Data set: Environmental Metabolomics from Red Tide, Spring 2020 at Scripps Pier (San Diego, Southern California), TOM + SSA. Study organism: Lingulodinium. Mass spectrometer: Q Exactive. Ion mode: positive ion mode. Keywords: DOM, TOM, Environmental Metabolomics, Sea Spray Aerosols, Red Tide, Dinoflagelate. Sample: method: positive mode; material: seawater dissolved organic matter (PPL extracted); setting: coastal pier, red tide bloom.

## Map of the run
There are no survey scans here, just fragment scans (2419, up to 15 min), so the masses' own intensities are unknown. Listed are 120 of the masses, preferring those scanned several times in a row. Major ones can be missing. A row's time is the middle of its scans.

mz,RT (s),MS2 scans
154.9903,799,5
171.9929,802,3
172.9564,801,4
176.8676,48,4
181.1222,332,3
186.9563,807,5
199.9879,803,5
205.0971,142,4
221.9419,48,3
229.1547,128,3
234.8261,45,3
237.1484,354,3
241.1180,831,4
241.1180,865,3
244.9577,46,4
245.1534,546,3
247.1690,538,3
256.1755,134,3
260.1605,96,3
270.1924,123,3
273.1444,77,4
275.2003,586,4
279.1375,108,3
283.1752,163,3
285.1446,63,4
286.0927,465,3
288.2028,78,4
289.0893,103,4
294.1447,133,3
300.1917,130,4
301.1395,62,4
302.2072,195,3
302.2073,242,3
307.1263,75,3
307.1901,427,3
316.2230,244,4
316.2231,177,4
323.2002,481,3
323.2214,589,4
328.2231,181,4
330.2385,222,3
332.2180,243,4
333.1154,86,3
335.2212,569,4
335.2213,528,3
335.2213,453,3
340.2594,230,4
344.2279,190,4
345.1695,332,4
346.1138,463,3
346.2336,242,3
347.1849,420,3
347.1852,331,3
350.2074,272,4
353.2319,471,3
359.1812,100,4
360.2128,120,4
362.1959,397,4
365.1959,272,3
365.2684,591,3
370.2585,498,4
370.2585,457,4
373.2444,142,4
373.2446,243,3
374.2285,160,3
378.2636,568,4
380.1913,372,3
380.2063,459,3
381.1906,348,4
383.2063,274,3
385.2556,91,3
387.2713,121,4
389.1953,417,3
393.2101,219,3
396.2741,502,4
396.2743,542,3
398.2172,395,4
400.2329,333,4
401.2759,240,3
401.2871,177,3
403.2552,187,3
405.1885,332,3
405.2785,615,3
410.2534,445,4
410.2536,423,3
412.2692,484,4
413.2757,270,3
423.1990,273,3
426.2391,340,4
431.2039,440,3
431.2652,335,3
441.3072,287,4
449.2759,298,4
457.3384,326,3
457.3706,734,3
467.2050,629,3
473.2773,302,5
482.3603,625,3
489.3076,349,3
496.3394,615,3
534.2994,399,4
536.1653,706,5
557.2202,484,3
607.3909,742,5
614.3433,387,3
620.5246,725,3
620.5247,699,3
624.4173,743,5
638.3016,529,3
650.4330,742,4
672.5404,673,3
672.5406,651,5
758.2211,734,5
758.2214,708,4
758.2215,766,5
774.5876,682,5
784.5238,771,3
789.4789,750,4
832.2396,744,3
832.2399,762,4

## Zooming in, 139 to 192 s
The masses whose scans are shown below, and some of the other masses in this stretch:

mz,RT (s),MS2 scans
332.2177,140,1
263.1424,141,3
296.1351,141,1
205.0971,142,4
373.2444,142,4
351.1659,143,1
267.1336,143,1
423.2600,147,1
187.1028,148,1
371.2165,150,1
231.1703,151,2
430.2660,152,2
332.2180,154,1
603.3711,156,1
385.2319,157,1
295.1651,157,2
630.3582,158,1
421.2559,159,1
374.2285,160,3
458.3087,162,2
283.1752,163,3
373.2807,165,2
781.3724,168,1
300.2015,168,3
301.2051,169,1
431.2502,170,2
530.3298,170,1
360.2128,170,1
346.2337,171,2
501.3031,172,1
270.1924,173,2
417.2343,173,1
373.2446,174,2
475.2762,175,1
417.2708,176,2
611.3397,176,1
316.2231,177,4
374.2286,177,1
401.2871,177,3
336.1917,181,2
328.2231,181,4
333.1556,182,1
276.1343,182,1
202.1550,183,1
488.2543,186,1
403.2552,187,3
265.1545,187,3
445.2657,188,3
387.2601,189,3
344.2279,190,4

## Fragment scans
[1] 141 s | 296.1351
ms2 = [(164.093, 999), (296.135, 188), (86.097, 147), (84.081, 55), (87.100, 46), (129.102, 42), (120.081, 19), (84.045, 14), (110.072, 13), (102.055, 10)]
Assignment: Tentatively N6,N6-Dimethyladenosine, CN(C)c1ncnc2c1ncn2C1OC(CO)C(O)C1O or a related isomer (C12H17N5O4, [M+H]+). Likely class: Purine nucleosides.
Peak assignments:
296.135 = C12H18N5O4+ precursor
164.093 = C7H10N5+
129.102 = C6H13N2O+
86.097 = C5H12N+
84.081 = C5H10N+

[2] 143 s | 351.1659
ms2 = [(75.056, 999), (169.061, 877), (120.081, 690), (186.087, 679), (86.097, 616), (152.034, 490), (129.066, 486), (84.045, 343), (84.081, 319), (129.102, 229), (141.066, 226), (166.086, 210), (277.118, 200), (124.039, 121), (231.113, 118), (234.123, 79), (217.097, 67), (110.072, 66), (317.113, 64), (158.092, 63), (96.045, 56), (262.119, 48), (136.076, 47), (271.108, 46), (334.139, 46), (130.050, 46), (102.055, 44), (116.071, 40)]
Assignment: [M+H]+ of C16H22N4O5; probably Gly-Gln-Phe, NCC(=O)NC(CCC(N)=O)C(=O)NC(Cc1ccccc1)C(=O)O or a near isomer. Likely class: Carboxylic acids and derivatives.
Peak assignments:
334.139 = C16H20N3O5+
277.118 = C14H17N2O4+
271.108 = C15H15N2O3+
262.119 = C13H16N3O3+
234.123 = C12H16N3O2+
231.113 = C13H15N2O2+
217.097 = C12H13N2O2+
186.087 = C7H12N3O3+
169.061 = C7H9N2O3+
166.086 = C9H12NO2+
158.092 = C6H12N3O2+
152.034 = C7H6NO3+
141.066 = C6H9N2O2+
136.076 = C8H10NO+
130.050 = C5H8NO3+
129.102 = C6H13N2O+
129.066 = C5H9N2O2+
124.039 = C6H6NO2+
120.081 = C8H10N+
110.072 = C5H8N3+
102.055 = C4H8NO2+
96.045 = C5H6NO+
86.097 = C5H12N+
84.081 = C5H10N+
84.045 = C4H6NO+
75.056 = C2H7N2O+

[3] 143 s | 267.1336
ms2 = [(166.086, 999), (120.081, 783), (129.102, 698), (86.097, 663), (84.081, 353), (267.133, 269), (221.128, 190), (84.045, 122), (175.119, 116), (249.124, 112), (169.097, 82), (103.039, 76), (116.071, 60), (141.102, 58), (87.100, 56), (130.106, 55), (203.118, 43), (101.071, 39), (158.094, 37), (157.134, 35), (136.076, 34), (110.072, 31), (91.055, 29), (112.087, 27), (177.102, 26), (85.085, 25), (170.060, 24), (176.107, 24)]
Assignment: [M+H]+ of C13H18N2O4; probably H-Thr-Phe-OH, CC(O)C(N)C(=O)NC(Cc1ccccc1)C(=O)O or a near isomer. Likely class: Carboxylic acids and derivatives.
Peak assignments:
267.133 = C13H19N2O4+ precursor
249.124 = C13H17N2O3+
221.128 = C12H17N2O2+
203.118 = C12H15N2O+
169.097 = C8H13N2O2+
166.086 = C9H12NO2+
141.102 = C7H13N2O+
129.102 = C6H13N2O+
120.081 = C8H10N+
116.071 = C5H10NO2+
103.039 = C4H7O3+
86.097 = C5H12N+
84.081 = C5H10N+
84.045 = C4H6NO+
Candidates for C13H18N2O4 [M+H]+, with the chance of each:
H-Thr-Phe-OH, CC(O)C(N)C(=O)NC(Cc1ccccc1)C(=O)O, p=28%
not listed, p=72%

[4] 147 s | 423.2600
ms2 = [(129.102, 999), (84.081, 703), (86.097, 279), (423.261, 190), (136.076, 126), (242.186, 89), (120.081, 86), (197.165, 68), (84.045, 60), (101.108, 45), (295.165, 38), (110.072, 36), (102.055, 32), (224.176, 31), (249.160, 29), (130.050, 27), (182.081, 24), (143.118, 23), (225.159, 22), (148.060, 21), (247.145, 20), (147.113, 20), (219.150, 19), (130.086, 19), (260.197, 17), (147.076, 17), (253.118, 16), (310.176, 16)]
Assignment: Tentatively Lys-Leu-Tyr, CC(C)CC(NC(=O)C(N)CCCCN)C(=O)NC(Cc1ccc(O)cc1)C(=O)O or a related isomer (C21H34N4O5, [M+H]+). Likely class: Polypeptides.
Peak assignments:
423.261 = C21H35N4O5+ precursor
242.186 = C12H24N3O2+
197.165 = C11H21N2O+
136.076 = C8H10NO+
129.102 = C6H13N2O+
120.081 = C8H10N+
101.108 = C5H13N2+
86.097 = C5H12N+
84.081 = C5H10N+
84.045 = C4H6NO+
Candidates for C21H34N4O5 [M+H]+, with the chance of each:
Lys-Leu-Tyr, CC(C)CC(NC(=O)C(N)CCCCN)C(=O)NC(Cc1ccc(O)cc1)C(=O)O, p=24%
Lys-Ile-Tyr, CCC(C)C(NC(=O)C(N)CCCCN)C(=O)NC(Cc1ccc(O)cc1)C(=O)O, p=13%
Leu-Lys-Tyr, CC(C)CC(N)C(=O)NC(CCCCN)C(=O)NC(Cc1ccc(O)cc1)C(=O)O, p=11%
not listed, p=52%

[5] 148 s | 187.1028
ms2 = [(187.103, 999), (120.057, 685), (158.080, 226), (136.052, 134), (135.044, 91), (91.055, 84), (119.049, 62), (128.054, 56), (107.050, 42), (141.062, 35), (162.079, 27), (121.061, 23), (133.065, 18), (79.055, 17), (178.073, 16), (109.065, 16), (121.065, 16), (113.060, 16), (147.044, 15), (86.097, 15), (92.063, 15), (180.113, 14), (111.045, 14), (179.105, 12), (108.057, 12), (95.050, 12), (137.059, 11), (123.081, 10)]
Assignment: Not annotated.

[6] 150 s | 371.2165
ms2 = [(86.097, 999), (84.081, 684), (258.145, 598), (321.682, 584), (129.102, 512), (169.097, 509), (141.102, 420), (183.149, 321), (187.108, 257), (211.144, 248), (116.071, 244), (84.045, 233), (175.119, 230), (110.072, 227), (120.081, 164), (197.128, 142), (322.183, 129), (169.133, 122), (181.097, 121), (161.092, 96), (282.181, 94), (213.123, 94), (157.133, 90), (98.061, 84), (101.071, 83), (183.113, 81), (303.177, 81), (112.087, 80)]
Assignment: Low-mass fragments fit 169.133 C9H17N2O+, 169.097 C8H13N2O2+, 161.092 C6H13N2O3+, 157.133 C8H17N2O+, 141.102 C7H13N2O+, 129.102 C6H13N2O+, 120.081 C8H10N+, 116.071 C5H10NO2+, 112.087 C5H10N3+, 110.072 C5H8N3+, 101.071 C4H9N2O+, 98.061 C5H8NO+, 86.097 C5H12N+, 84.081 C5H10N+, 84.045 C4H6NO+.

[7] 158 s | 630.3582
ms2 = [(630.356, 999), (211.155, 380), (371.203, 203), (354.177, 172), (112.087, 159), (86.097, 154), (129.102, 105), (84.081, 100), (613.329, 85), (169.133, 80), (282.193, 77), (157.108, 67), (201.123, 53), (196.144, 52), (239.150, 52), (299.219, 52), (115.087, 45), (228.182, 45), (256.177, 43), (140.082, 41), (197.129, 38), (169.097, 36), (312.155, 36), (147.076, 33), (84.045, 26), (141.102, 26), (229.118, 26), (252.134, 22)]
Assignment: Low-mass fragments fit 169.133 C9H17N2O+, 169.097 C8H13N2O2+, 157.108 C6H13N4O+, 147.076 C5H11N2O3+, 141.102 C7H13N2O+, 140.082 C6H10N3O+, 129.102 C6H13N2O+, 115.087 C5H11N2O+, 112.087 C5H10N3+, 86.097 C5H12N+, 84.081 C5H10N+, 84.045 C4H6NO+.

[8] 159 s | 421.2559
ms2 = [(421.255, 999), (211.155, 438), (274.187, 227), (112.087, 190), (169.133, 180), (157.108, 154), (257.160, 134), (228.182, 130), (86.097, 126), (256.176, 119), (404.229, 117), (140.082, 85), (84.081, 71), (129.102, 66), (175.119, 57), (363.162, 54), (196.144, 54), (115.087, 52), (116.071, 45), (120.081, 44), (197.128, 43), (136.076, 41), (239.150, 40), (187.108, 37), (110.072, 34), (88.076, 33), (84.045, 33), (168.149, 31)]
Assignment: Tentatively Arg-Val-Phe, CC(C)C(NC(=O)C(N)CCCN=C(N)N)C(=O)NC(Cc1ccccc1)C(=O)O or a related isomer (C20H32N6O4, [M+H]+).
Peak assignments:
421.255 = C20H33N6O4+ precursor
404.229 = C20H30N5O4+
274.187 = C11H24N5O3+
257.160 = C11H21N4O3+
256.176 = C11H22N5O2+
239.150 = C11H19N4O2+
228.182 = C10H22N5O+
211.155 = C10H19N4O+
197.128 = C10H17N2O2+
196.144 = C10H18N3O+
187.108 = C8H15N2O3+
175.119 = C6H15N4O2+
169.133 = C9H17N2O+
168.149 = C9H18N3+
157.108 = C6H13N4O+
140.082 = C6H10N3O+
136.076 = C8H10NO+
129.102 = C6H13N2O+
120.081 = C8H10N+
116.071 = C5H10NO2+
115.087 = C5H11N2O+
112.087 = C5H10N3+
110.072 = C5H8N3+
88.076 = C4H10NO+
86.097 = C5H12N+
84.081 = C5H10N+
84.045 = C4H6NO+

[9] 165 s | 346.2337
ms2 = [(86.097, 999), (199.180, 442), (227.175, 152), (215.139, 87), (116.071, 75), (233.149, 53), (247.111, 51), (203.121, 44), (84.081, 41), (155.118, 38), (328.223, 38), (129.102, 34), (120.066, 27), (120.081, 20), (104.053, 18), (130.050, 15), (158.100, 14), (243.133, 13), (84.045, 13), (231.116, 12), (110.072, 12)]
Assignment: Likely formula C16H31N3O5 ([M+H]+, ion C16H32N3O5+).
Peak assignments:
233.149 = C10H21N2O4+
227.175 = C12H23N2O2+
215.139 = C10H19N2O3+
199.180 = C11H23N2O+
116.071 = C5H10NO2+
86.097 = C5H12N+
84.081 = C5H10N+

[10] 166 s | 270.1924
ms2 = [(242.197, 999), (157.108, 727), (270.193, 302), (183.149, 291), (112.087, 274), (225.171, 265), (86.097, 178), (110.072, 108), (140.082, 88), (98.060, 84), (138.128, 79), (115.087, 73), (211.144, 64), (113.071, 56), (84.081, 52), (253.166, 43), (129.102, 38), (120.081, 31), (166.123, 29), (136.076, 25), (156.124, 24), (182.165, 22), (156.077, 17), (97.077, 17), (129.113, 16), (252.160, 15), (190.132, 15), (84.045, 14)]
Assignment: The ion is C12H24N5O2+. Likely class: Carboxylic acids and derivatives.
Peak assignments:
270.193 = C12H24N5O2+ precursor
253.166 = C12H21N4O2+
242.197 = C11H24N5O+
225.171 = C11H21N4O+
211.144 = C11H19N2O2+
183.149 = C10H19N2O+
157.108 = C6H13N4O+
140.082 = C6H10N3O+
138.128 = C9H16N+
115.087 = C5H11N2O+
113.071 = C5H9N2O+
112.087 = C5H10N3+
110.072 = C5H8N3+
98.060 = C5H8NO+
86.097 = C5H12N+
84.081 = C5H10N+

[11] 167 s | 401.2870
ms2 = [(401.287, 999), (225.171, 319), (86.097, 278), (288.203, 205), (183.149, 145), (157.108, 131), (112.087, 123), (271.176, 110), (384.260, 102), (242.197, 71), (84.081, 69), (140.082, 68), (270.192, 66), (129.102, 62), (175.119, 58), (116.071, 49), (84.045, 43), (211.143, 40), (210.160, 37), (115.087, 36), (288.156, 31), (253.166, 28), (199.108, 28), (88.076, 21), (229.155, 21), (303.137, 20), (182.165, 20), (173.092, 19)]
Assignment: The ion is C18H37N6O4+. Likely class: Polypeptides.
Peak assignments:
401.287 = C18H37N6O4+ precursor
384.260 = C18H34N5O4+
288.203 = C12H26N5O3+
271.176 = C12H23N4O3+
270.192 = C12H24N5O2+
253.166 = C12H21N4O2+
242.197 = C11H24N5O+
229.155 = C11H21N2O3+
225.171 = C11H21N4O+
211.143 = C9H17N5O+•
210.160 = C11H20N3O+
199.108 = C9H15N2O3+
183.149 = C10H19N2O+
182.165 = C10H20N3+
175.119 = C6H15N4O2+
173.092 = C7H13N2O3+
157.108 = C6H13N4O+
140.082 = C6H10N3O+
129.102 = C6H13N2O+
116.071 = C5H10NO2+
115.087 = C5H11N2O+
112.087 = C5H10N3+
88.076 = C4H10NO+
86.097 = C5H12N+
84.081 = C5H10N+
84.045 = C4H6NO+

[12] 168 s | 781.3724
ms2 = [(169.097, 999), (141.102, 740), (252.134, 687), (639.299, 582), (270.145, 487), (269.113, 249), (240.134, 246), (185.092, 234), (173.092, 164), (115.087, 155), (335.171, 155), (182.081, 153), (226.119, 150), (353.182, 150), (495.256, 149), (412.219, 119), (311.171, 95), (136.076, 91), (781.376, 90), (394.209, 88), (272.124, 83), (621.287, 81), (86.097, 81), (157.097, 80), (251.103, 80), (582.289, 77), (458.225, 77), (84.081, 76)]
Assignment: Low-mass fragments fit 173.092 C7H13N2O3+, 169.097 C8H13N2O2+, 157.097 C7H13N2O2+, 141.102 C7H13N2O+, 136.076 C8H10NO+, 115.087 C5H11N2O+, 86.097 C5H12N+, 84.081 C5H10N+.

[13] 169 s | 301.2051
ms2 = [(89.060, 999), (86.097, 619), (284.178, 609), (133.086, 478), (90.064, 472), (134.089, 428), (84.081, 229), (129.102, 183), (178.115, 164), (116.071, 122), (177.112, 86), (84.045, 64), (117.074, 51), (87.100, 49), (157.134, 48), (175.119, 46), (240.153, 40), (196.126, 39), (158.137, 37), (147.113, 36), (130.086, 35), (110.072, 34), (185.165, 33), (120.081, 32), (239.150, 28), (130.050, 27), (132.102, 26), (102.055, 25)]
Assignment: Losses from the precursor: NH3 to 284.178. Low-mass fragments fit 129.102 C6H13N2O+, 89.060 C4H9O2+, 86.097 C5H12N+, 84.081 C5H10N+, 84.045 C4H6NO+.

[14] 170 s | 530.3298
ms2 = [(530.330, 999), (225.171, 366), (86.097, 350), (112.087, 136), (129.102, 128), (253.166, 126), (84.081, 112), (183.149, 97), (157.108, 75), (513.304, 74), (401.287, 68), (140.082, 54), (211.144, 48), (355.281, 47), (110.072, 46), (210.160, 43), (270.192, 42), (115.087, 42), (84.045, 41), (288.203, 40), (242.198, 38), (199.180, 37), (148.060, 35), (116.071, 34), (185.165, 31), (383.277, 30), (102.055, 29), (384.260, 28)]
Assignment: Level 4: C23H43N7O7 | [M+H]+.
Peak assignments:
530.330 = C23H44N7O7+ precursor
513.304 = C23H41N6O7+
401.287 = C18H37N6O4+
384.260 = C18H34N5O4+
355.281 = C17H35N6O2+
288.203 = C12H26N5O3+
270.192 = C12H24N5O2+
242.198 = C11H24N5O+
225.171 = C11H21N4O+
211.144 = C11H19N2O2+
210.160 = C11H20N3O+
199.180 = C11H23N2O+
185.165 = C10H21N2O+
183.149 = C10H19N2O+
157.108 = C6H13N4O+
148.060 = C5H10NO4+
140.082 = C6H10N3O+
129.102 = C6H13N2O+
116.071 = C5H10NO2+
115.087 = C5H11N2O+
112.087 = C5H10N3+
110.072 = C5H8N3+
102.055 = C4H8NO2+
86.097 = C5H12N+
84.081 = C5H10N+
84.045 = C4H6NO+

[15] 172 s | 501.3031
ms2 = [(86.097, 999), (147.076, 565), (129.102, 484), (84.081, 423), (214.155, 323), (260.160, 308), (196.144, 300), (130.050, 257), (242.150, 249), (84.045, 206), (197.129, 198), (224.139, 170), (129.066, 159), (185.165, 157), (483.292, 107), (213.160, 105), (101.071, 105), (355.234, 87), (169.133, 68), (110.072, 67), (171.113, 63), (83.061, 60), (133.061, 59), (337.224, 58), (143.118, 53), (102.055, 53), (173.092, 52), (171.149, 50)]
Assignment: Likely formula C22H40N6O7 ([M+H]+, ion C22H41N6O7+). Likely class: Polypeptides.
Peak assignments:
483.292 = C22H39N6O6+
355.234 = C17H31N4O4+
337.224 = C17H29N4O3+
260.160 = C11H22N3O4+
242.150 = C11H20N3O3+
224.139 = C11H18N3O2+
214.155 = C10H20N3O2+
213.160 = C11H21N2O2+
197.129 = C10H17N2O2+
196.144 = C10H18N3O+
185.165 = C10H21N2O+
173.092 = C7H13N2O3+
171.149 = C9H19N2O+
171.113 = C8H15N2O2+
169.133 = C9H17N2O+
147.076 = C5H11N2O3+
143.118 = C7H15N2O+
133.061 = C4H9N2O3+
130.050 = C5H8NO3+
129.102 = C6H13N2O+
129.066 = C5H9N2O2+
110.072 = C5H8N3+
102.055 = C4H8NO2+
101.071 = C4H9N2O+
86.097 = C5H12N+
84.081 = C5H10N+
84.045 = C4H6NO+
83.061 = C4H7N2+

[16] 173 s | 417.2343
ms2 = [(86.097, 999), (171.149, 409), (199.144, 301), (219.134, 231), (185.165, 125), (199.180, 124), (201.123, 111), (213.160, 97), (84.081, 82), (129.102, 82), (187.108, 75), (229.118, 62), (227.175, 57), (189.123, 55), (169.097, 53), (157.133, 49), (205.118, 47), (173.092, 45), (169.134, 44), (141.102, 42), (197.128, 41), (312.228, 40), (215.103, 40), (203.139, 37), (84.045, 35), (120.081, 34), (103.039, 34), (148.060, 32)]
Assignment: Likely formula C18H32N4O7 ([M+H]+, ion C18H33N4O7+).
Peak assignments:
312.228 = C16H30N3O3+
229.118 = C10H17N2O4+
227.175 = C12H23N2O2+
219.134 = C9H19N2O4+
215.103 = C9H15N2O4+
213.160 = C11H21N2O2+
205.118 = C8H17N2O4+
201.123 = C9H17N2O3+
199.180 = C11H23N2O+
199.144 = C10H19N2O2+
197.128 = C10H17N2O2+
189.123 = C8H17N2O3+
187.108 = C8H15N2O3+
185.165 = C10H21N2O+
173.092 = C7H13N2O3+
171.149 = C9H19N2O+
169.134 = C9H17N2O+
169.097 = C8H13N2O2+
157.133 = C8H17N2O+
141.102 = C7H13N2O+
129.102 = C6H13N2O+
86.097 = C5H12N+
84.081 = C5H10N+

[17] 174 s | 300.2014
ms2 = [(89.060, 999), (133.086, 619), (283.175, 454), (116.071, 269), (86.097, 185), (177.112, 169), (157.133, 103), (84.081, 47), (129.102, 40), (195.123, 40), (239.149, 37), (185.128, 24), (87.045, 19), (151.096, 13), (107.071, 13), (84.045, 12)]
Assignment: The ion is C12H30NO7+. Likely class: Organooxygen compounds.
Peak assignments:
283.175 = C12H27O7+
133.086 = C6H13O3+
89.060 = C4H9O2+

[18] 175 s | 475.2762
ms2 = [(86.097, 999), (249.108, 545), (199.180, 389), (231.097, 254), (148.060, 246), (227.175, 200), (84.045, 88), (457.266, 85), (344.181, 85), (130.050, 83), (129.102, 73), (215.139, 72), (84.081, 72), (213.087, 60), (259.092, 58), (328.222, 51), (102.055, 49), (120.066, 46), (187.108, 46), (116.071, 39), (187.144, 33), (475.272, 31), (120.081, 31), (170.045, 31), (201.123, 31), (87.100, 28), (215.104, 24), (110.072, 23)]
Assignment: Likely formula C21H38N4O8 ([M+H]+, ion C21H39N4O8+).
Peak assignments:
475.272 = C21H39N4O8+ precursor
457.266 = C21H37N4O7+
344.181 = C15H26N3O6+
259.092 = C10H15N2O6+
249.108 = C9H17N2O6+
231.097 = C9H15N2O5+
227.175 = C12H23N2O2+
215.139 = C10H19N2O3+
213.087 = C9H13N2O4+
199.180 = C11H23N2O+
187.108 = C8H15N2O3+
148.060 = C5H10NO4+
130.050 = C5H8NO3+
129.102 = C6H13N2O+
120.066 = C4H10NO3+
102.055 = C4H8NO2+
86.097 = C5H12N+
84.081 = C5H10N+
84.045 = C4H6NO+
Candidates for C21H38N4O8 [M+H]+, with the chance of each:
CCC(C)C(N)C(=O)NC(CC(C)C)C(=O)NC(C(=O)NC(CCC(=O)O)C(=O)O)C(C)O, p=14%
CCC(C)C(N)C(=O)NC(C(=O)NC(C(=O)NC(CCC(=O)O)C(=O)O)C(C)O)C(C)CC (in silico), p=8%
CCC(C)C(NC(=O)C(N)CC(C)C)C(=O)NC(C(=O)NC(CCC(=O)O)C(=O)O)C(C)O (in silico), p=3%
not listed, p=75%

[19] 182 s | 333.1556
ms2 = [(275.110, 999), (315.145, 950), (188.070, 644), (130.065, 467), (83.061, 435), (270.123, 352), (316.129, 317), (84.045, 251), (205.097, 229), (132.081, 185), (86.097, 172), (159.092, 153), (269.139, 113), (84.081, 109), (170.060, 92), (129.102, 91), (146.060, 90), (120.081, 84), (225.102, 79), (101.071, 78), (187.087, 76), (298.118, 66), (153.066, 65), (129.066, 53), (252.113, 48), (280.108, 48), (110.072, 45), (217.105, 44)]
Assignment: The ion is C16H21N4O4+. Likely class: Carboxylic acids and derivatives.
Peak assignments:
316.129 = C16H18N3O4+
315.145 = C16H19N4O3+
298.118 = C16H16N3O3+
280.108 = C16H14N3O2+
270.123 = C15H16N3O2+
269.139 = C15H17N4O+
252.113 = C15H14N3O+
225.102 = C14H13N2O+
205.097 = C11H13N2O2+
188.070 = C11H10NO2+
187.087 = C11H11N2O+
170.060 = C11H8NO+
159.092 = C10H11N2+
153.066 = C7H9N2O2+
146.060 = C9H8NO+
132.081 = C9H10N+
130.065 = C9H8N+
129.102 = C6H13N2O+
129.066 = C5H9N2O2+
120.081 = C8H10N+
110.072 = C5H8N3+
101.071 = C4H9N2O+
86.097 = C5H12N+
84.081 = C5H10N+
84.045 = C4H6NO+
83.061 = C4H7N2+

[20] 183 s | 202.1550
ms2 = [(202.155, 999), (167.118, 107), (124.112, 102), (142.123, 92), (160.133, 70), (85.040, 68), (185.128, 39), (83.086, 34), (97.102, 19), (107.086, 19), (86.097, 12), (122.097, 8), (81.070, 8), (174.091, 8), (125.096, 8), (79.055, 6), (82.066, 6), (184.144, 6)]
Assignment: Likely formula C9H19N3O2 ([M+H]+, ion C9H20N3O2+).
Peak assignments:
202.155 = C9H20N3O2+ precursor
185.128 = C9H17N2O2+
184.144 = C9H18N3O+
167.118 = C9H15N2O+
160.133 = C8H18NO2+
142.123 = C8H16NO+
125.096 = C8H13O+
124.112 = C8H14N+
122.097 = C8H12N+
107.086 = C8H11+
97.102 = C7H13+
86.097 = C5H12N+
85.040 = C3H5N2O+
83.086 = C6H11+
82.066 = C5H8N+
81.070 = C6H9+
79.055 = C6H7+
Candidates for C9H19N3O2 [M+H]+, with the chance of each:
8-(diaminomethylideneamino)octanoic acid, NC(N)=NCCCCCCCC(=O)O, p=29%
not listed, p=71%

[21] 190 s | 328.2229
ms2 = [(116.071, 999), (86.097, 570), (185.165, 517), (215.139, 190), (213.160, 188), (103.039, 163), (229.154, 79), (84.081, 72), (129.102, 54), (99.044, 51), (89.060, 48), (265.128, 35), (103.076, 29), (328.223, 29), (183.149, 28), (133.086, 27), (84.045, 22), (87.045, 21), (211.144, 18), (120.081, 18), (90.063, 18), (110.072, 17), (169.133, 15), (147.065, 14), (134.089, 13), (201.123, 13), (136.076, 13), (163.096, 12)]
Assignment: Likely formula C16H29N3O4 ([M+H]+, ion C16H30N3O4+). Likely class: Carboxylic acids and derivatives.
Peak assignments:
328.223 = C16H30N3O4+ precursor
229.154 = C11H21N2O3+
215.139 = C10H19N2O3+
213.160 = C11H21N2O2+
185.165 = C10H21N2O+
129.102 = C6H13N2O+
116.071 = C5H10NO2+
103.039 = C4H7O3+
99.044 = C5H7O2+
86.097 = C5H12N+
84.081 = C5H10N+

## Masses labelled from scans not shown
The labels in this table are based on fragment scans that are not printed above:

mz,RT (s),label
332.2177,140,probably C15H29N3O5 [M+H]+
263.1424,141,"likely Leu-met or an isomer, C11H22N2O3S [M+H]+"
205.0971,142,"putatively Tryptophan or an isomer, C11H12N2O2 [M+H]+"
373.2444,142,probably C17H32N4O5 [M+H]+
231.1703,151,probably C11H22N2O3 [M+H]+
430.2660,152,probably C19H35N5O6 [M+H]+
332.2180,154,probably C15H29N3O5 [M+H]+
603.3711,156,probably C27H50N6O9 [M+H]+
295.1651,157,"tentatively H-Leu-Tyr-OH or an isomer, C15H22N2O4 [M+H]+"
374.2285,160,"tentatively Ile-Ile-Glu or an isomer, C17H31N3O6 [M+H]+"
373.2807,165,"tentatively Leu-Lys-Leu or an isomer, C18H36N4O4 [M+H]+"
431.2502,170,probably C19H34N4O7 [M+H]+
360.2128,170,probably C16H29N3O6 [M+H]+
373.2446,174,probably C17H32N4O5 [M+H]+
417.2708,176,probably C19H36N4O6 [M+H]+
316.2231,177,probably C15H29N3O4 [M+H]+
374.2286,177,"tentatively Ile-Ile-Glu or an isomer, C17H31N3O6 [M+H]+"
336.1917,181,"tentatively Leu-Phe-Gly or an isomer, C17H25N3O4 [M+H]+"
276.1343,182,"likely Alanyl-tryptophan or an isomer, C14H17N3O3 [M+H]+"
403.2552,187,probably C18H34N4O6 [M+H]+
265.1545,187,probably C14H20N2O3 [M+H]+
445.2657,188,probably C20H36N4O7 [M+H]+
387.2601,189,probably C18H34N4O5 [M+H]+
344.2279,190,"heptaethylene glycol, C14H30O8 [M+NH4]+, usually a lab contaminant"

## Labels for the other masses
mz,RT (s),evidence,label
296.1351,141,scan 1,"tentatively N6,N6-Dimethyladenosine or an isomer, C12H17N5O4 [M+H]+"
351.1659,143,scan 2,"likely Gly-Gln-Phe or an isomer, C16H22N4O5 [M+H]+"
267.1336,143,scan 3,"likely H-Thr-Phe-OH or an isomer, C13H18N2O4 [M+H]+"
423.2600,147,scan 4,"tentatively Lys-Leu-Tyr or an isomer, C21H34N4O5 [M+H]+"
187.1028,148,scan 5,unassigned
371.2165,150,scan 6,unassigned
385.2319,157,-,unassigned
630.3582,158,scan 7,unassigned
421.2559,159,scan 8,"tentatively Arg-Val-Phe or an isomer, C20H32N6O4 [M+H]+"
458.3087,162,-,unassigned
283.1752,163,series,"likely a PEG-type polymer or detergent, in a series with steps of C2H4O"
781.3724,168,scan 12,unassigned
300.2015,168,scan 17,C12H30NO7+
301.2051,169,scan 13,unassigned
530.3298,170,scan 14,probably C23H43N7O7 [M+H]+
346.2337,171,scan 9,probably C16H31N3O5 [M+H]+
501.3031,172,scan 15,probably C22H40N6O7 [M+H]+
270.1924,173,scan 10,C12H24N5O2+
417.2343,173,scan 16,probably C18H32N4O7 [M+H]+
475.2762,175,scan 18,probably C21H38N4O8 [M+H]+
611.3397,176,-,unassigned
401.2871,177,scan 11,C18H37N6O4+
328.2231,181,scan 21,probably C16H29N3O4 [M+H]+
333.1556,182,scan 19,C16H21N4O4+
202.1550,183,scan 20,probably C9H19N3O2 [M+H]+
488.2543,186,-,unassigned